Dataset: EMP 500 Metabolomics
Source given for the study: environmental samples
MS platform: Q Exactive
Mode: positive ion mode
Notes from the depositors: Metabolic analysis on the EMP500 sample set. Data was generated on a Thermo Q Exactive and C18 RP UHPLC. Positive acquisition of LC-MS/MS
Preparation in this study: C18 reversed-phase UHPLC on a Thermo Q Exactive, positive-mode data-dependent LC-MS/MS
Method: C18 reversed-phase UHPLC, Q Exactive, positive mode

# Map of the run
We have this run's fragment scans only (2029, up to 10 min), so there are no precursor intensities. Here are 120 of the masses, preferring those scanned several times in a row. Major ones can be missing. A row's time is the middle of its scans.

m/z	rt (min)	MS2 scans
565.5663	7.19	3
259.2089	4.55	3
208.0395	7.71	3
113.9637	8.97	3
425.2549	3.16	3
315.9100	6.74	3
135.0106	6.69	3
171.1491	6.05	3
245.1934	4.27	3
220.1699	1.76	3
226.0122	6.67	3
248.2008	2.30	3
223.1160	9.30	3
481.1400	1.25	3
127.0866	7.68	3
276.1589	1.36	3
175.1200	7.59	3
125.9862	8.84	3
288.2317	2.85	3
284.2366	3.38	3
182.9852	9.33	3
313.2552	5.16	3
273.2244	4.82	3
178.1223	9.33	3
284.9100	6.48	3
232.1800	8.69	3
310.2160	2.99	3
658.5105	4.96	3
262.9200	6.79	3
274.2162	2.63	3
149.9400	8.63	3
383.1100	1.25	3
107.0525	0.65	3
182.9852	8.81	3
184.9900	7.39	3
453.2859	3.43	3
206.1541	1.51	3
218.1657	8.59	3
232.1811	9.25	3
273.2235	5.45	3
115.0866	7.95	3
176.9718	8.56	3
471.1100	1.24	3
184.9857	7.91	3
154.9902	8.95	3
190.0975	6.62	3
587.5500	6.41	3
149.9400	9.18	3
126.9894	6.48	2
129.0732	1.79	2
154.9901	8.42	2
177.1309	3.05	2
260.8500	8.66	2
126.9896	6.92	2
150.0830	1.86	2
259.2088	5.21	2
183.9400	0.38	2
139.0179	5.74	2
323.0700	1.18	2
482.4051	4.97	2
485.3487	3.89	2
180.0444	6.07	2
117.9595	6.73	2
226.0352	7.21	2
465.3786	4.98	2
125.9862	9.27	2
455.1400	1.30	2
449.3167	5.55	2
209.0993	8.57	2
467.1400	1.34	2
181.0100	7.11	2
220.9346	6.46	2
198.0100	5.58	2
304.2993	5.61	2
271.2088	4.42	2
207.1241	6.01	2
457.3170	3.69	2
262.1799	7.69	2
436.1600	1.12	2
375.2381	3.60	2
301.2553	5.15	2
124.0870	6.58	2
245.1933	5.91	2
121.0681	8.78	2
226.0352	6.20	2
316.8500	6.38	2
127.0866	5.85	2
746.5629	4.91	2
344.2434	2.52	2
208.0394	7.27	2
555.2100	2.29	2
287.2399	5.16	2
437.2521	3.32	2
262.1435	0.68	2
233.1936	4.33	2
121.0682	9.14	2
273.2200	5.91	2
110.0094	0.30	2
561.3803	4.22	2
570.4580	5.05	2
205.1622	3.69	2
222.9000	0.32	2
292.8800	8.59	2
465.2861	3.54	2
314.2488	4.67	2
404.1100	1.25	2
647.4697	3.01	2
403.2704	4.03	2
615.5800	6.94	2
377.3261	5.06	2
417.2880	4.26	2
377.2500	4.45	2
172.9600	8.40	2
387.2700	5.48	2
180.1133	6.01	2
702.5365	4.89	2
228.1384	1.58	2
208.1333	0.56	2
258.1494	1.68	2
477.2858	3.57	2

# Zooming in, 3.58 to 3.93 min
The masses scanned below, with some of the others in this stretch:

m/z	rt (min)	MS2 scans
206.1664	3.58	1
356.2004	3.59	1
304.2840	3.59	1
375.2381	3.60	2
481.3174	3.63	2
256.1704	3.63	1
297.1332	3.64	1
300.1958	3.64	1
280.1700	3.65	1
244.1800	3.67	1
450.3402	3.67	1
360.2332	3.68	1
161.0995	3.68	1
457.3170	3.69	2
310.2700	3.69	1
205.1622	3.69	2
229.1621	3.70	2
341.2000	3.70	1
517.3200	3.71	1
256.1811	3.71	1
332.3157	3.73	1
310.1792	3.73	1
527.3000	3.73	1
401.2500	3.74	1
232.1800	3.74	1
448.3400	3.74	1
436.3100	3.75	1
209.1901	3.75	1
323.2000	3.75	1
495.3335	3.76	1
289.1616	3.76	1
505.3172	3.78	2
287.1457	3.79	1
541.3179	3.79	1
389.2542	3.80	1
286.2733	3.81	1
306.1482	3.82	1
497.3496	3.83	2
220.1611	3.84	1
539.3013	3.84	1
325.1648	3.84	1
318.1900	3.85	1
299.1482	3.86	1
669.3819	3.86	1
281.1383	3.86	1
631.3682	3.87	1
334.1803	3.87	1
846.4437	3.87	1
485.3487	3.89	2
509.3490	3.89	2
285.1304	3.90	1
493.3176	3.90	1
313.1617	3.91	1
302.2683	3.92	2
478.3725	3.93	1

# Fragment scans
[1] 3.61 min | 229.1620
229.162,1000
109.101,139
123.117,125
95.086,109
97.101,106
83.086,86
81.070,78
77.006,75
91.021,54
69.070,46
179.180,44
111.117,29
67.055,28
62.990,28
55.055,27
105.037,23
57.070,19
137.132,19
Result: C13H25OS+; most likely C13H24OS as [M+H]+. No structure assigned.
Assigned peaks: 55.055 = C4H7+; 57.070 = C4H9+; 62.990 = CH3OS+; 67.055 = C5H7+; 69.070 = C5H9+; 77.006 = C2H5OS+; 81.070 = C6H9+; 83.086 = C6H11+; 91.021 = C3H7OS+; 95.086 = C7H11+; 97.101 = C7H13+; 105.037 = C4H9OS+; 109.101 = C8H13+; 111.117 = C8H15+; 123.117 = C9H15+; 137.132 = C10H17+ (loss of C3H8OS); 179.180 = C13H23+ (loss of H2OS); 229.162 = precursor

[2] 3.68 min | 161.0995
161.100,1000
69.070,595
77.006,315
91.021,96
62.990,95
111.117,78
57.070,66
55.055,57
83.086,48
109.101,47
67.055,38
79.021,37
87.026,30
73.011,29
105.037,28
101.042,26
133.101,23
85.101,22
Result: C8H17OS+; most likely C8H16OS as [M+H]+. No structure assigned.
Structure candidates for C8H16OS [M+H]+, most likely first: 1-sulfinyloctane, CCCCCCCC=S=O (22%); 3-butyl-1-oxido-2,3,4,5-tetrahydrothiophen-1-ium, CCCCC1CC[S+]([O-])C1 (4%); 2,4,6-trimethylthiane 1-oxide, CC1CC(C)S(=O)C(C)C1 (4%); none of these (70%)
Assigned peaks: 55.055 = C4H7+; 57.070 = C4H9+; 62.990 = CH3OS+ (loss of C7H14); 67.055 = C5H7+; 69.070 = C5H9+ (loss of C3H8OS); 73.011 = C3H5S+ (loss of C5H12O); 77.006 = C2H5OS+ (loss of C6H12); 79.021 = C2H7OS+ (loss of C6H10); 83.086 = C6H11+ (loss of C2H6OS); 87.026 = C4H7S+ (loss of C4H10O); 91.021 = C3H7OS+ (loss of C5H10); 101.042 = C5H9S+ (loss of C3H8O); 105.037 = C4H9OS+ (loss of C4H8); 109.101 = C8H13+; 111.117 = C8H15+ (loss of H2OS); 161.100 = precursor

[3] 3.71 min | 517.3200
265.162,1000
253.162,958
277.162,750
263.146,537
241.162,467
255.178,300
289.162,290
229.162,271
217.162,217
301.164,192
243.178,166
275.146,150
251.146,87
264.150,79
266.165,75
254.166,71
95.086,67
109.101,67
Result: Fragments with one fitting formula: 109.101 C8H13+, 95.086 C7H11+.

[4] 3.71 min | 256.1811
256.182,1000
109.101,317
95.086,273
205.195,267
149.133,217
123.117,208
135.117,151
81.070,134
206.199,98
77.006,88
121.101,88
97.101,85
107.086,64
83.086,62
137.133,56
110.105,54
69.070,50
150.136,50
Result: Best ion formula, uncertain: C15H27OS+. The selected precursor is its M+1 isotope peak.

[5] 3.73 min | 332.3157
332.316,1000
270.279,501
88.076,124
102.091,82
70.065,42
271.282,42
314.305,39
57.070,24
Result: C19H42NO3+; most likely C19H41NO3 as [M+H]+. No structure assigned. Likely class: Organonitrogen compounds.
Structure candidates for C19H41NO3 [M+H]+, most likely first: CCCCCCCCCCCCCN(CCO)CCOCCO (in silico) (20%); none of these (80%)
Assigned peaks: 57.070 = C4H9+; 70.065 = C4H8N+; 88.076 = C4H10NO+; 102.091 = C5H12NO+; 270.279 = C17H36NO+ (loss of C2H6O2); 314.305 = C19H40NO2+ (loss of H2O); 332.316 = precursor

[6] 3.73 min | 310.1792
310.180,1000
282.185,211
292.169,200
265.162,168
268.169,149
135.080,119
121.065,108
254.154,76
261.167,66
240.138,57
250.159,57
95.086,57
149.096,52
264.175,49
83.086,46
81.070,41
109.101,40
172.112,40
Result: Best ion formula, uncertain: C20H24NO2+.
Assigned peaks: 81.070 = C6H9+; 83.086 = C6H11+; 95.086 = C7H11+; 109.101 = C8H13+; 121.065 = C8H9O+; 135.080 = C9H11O+; 149.096 = C10H13O+; 172.112 = C12H14N+; 240.138 = C16H18NO+ (loss of C4H6O); 250.159 = C18H20N+ (loss of C2H4O2); 254.154 = C17H20NO+ (loss of C3H4O); 264.175 = C19H22N+ (loss of CH2O2); 268.169 = C18H22NO+ (loss of C2H2O); 282.185 = C19H24NO+ (loss of CO); 292.169 = C20H22NO+ (loss of H2O); 310.180 = precursor

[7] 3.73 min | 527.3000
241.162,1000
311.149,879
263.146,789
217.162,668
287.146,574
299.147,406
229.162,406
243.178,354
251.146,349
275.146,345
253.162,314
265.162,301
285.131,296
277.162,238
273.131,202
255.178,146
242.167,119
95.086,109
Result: Fragments with one fitting formula: 95.086 C7H11+.

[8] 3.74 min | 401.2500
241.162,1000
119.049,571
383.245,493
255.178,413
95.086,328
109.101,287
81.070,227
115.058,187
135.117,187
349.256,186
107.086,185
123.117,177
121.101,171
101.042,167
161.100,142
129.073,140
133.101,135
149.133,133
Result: Fragments with one fitting formula: 149.133 C11H17+, 135.117 C10H15+, 133.101 C10H13+, 123.117 C9H15+, 121.101 C9H13+, 109.101 C8H13+, 107.086 C8H11+, 95.086 C7H11+, 81.070 C6H9+.

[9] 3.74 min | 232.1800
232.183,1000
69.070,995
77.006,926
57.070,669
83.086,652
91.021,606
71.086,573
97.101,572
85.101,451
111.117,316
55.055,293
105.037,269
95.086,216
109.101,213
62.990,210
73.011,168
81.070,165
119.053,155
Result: Best ion formula, uncertain: C13H27OS+. The selected precursor is its M+1 isotope peak.

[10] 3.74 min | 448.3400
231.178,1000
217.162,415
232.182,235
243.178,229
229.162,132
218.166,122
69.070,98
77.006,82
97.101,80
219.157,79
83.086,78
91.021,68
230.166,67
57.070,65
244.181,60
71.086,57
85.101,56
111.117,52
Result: Best ion formula, uncertain: C27H46NO4+. The call may need more than this one scan. Some main peaks are unassigned, so the spectrum may be mixed.

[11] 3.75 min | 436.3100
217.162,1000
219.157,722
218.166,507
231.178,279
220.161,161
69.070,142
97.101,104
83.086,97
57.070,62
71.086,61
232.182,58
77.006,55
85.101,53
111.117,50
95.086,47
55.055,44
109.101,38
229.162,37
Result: Fragments with one fitting formula: 111.117 C8H15+, 97.101 C7H13+, 85.101 C6H13+, 83.086 C6H11+, 71.086 C5H11+, 69.070 C5H9+, 57.070 C4H9+.

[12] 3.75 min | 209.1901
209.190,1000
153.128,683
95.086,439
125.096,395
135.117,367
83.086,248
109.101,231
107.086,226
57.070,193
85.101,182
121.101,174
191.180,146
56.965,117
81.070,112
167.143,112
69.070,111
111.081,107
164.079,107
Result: The ion is C14H25O+.
Assigned peaks: 57.070 = C4H9+; 69.070 = C5H9+; 81.070 = C6H9+; 83.086 = C6H11+; 85.101 = C6H13+; 95.086 = C7H11+; 107.086 = C8H11+; 109.101 = C8H13+; 111.081 = C7H11O+ (loss of C7H14); 121.101 = C9H13+ (loss of C5H12O); 125.096 = C8H13O+ (loss of C6H12); 135.117 = C10H15+ (loss of C4H10O); 153.128 = C10H17O+ (loss of C4H8); 167.143 = C11H19O+ (loss of C3H6); 191.180 = C14H23+ (loss of H2O); 209.190 = precursor

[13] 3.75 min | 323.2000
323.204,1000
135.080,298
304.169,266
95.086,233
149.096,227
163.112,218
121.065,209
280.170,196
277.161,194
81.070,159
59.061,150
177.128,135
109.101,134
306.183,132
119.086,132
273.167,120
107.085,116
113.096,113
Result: Best ion formula, uncertain: C22H27O2+.
Assigned peaks: 81.070 = C6H9+; 95.086 = C7H11+; 107.085 = C8H11+; 109.101 = C8H13+; 113.096 = C7H13O+; 119.086 = C9H11+; 121.065 = C8H9O+; 135.080 = C9H11O+; 149.096 = C10H13O+; 163.112 = C11H15O+; 177.128 = C12H17O+; 277.161 = C20H21O+ (loss of C2H6O); 323.204 = precursor

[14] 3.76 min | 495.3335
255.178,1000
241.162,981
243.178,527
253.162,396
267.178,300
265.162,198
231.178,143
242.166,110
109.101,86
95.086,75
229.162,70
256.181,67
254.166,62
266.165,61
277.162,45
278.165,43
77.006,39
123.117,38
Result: Fragments with one fitting formula: 109.101 C8H13+, 95.086 C7H11+.

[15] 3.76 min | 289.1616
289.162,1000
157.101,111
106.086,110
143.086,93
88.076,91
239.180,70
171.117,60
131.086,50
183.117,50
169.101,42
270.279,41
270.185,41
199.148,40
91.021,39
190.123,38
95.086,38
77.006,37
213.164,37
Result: Fragments with one fitting formula: 171.117 C13H15+, 169.101 C13H13+, 157.101 C12H13+, 143.086 C11H11+, 131.086 C10H11+, 106.086 C4H12NO2+, 95.086 C7H11+, 88.076 C4H10NO+.

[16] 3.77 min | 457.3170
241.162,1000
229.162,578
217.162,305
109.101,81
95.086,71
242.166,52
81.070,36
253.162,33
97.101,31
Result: C26H49O2S2+; most likely C13H24OS as [2M+H]+. No structure assigned. This ion alone may not settle the call.
Assigned peaks: 95.086 = C7H11+; 109.101 = C8H13+; 217.162 = C12H25OS+; 229.162 = C13H25OS+; 241.162 = C14H25OS+

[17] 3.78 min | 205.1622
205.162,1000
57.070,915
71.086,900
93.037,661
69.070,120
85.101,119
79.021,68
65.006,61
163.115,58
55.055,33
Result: C11H25OS+; most likely C11H24OS as [M+H]+. No structure assigned.
Assigned peaks: 57.070 = C4H9+; 65.006 = CH5OS+; 69.070 = C5H9+; 71.086 = C5H11+; 79.021 = C2H7OS+; 85.101 = C6H13+; 93.037 = C3H9OS+; 163.115 = C8H19OS+ (loss of C3H6); 205.162 = precursor

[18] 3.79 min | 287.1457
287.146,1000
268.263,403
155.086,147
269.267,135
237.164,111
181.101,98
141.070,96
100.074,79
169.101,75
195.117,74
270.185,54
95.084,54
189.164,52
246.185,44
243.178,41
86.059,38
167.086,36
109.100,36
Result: Fragments with one fitting formula: 169.101 C13H13+, 155.086 C12H11+, 141.070 C11H9+.

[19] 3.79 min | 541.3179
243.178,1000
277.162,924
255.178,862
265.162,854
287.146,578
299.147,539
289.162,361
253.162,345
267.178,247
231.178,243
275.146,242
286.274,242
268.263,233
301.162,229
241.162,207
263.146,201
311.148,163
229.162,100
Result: Unassigned.

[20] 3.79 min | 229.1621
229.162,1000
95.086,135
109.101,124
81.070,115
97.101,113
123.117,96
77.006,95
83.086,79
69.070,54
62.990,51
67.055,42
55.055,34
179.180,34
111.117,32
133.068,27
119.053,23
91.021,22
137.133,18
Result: C13H25OS+; most likely C13H24OS as [M+H]+. No structure assigned.
Assigned peaks: 55.055 = C4H7+; 62.990 = CH3OS+; 67.055 = C5H7+; 69.070 = C5H9+; 77.006 = C2H5OS+; 81.070 = C6H9+; 83.086 = C6H11+; 91.021 = C3H7OS+; 95.086 = C7H11+; 97.101 = C7H13+; 109.101 = C8H13+; 111.117 = C8H15+; 119.053 = C5H11OS+; 123.117 = C9H15+; 133.068 = C6H13OS+ (loss of C7H12); 137.133 = C10H17+ (loss of C3H8OS); 179.180 = C13H23+ (loss of H2OS); 229.162 = precursor

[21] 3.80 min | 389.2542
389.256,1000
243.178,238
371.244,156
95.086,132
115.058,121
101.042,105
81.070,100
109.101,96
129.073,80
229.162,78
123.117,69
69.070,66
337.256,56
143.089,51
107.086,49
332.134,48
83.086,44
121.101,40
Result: Neutral losses: H2O to 371.244. Formula candidates: C21H41O2S2+, score 0.59. The first would be C21H40O2S2 as [M+H]+. If C21H41O2S2+: fragment formulas: 371.244 C21H39OS2+, 337.256 C21H37OS+, 243.178 C14H27OS+, 229.162 C13H25OS+, 143.089 C8H15S+, 129.073 C7H13S+, 123.117 C9H15+, 121.101 C9H13+, 115.058 C6H11S+, 109.101 C8H13+, 107.086 C8H11+, 101.042 C5H9S+, 95.086 C7H11+, 83.086 C6H11+, 81.070 C6H9+, 69.070 C5H9+.

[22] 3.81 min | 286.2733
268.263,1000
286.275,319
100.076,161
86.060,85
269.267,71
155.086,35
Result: The ion is C17H36NO2+.
Assigned peaks: 86.060 = C4H8NO+; 100.076 = C5H10NO+; 268.263 = C17H34NO+ (loss of H2O); 286.275 = precursor

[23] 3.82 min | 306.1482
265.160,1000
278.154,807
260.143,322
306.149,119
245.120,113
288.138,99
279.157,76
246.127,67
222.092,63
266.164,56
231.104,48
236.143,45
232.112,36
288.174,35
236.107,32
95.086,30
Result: Neutral losses: CO to 278.154, CH2O2 to 260.143.

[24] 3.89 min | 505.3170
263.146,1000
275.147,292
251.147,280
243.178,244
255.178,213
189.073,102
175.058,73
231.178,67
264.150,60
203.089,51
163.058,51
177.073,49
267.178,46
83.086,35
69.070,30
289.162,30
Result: Formula candidates: C30H49O2S2+, score 0.11.

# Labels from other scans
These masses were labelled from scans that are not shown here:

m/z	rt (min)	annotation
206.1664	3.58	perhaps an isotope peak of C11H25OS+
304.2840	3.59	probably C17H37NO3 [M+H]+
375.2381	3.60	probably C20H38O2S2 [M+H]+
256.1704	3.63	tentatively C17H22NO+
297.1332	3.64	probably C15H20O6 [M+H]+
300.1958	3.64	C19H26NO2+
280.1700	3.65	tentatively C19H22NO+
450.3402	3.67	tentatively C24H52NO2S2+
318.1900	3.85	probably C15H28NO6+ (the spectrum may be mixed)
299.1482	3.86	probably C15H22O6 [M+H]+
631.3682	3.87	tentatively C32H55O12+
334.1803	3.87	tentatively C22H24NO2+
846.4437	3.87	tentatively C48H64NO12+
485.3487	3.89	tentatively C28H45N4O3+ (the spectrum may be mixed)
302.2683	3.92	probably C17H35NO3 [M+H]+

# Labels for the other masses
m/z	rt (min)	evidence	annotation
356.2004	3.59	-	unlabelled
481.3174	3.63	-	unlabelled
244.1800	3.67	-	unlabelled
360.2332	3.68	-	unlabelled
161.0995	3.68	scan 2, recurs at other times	probably C8H16OS [M+H]+ (perhaps background, or a peak's tail)
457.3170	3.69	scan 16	probably C13H24OS [2M+H]+
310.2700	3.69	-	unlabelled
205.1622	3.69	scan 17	probably C11H24OS [M+H]+
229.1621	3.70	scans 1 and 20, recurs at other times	probably C13H24OS [M+H]+ (perhaps background, or a peak's tail)
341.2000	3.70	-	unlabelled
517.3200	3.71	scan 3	unlabelled
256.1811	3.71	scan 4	perhaps an isotope peak of C15H27OS+
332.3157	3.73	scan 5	probably C19H41NO3 [M+H]+
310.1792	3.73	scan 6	tentatively C20H24NO2+
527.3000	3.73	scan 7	unlabelled
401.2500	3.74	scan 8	unlabelled
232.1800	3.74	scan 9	perhaps an isotope peak of C13H27OS+
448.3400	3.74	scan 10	tentatively C27H46NO4+ (the spectrum may be mixed)
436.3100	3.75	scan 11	unlabelled
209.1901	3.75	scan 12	C14H25O+
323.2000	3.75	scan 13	tentatively C22H27O2+
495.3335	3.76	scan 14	unlabelled
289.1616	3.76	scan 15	unlabelled
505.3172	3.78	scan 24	unlabelled
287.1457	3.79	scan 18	unlabelled
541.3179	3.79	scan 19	unlabelled
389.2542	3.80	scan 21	unlabelled
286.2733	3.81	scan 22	C17H36NO2+
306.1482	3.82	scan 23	unlabelled
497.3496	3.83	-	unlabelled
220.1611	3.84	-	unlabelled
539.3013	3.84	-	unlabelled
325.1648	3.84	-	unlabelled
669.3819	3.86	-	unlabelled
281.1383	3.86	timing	probably [M+H-H2O]+ of the molecule that gives 299.1482 (C15H22O6)
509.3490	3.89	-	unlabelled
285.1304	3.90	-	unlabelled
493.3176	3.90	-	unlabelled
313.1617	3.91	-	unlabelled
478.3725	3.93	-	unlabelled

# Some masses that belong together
- At 3.86 min, 2 masses probably come from one molecule, C15H22O6: 299.1482 [M+H]+ and 281.1383 [M+H-H2O]+.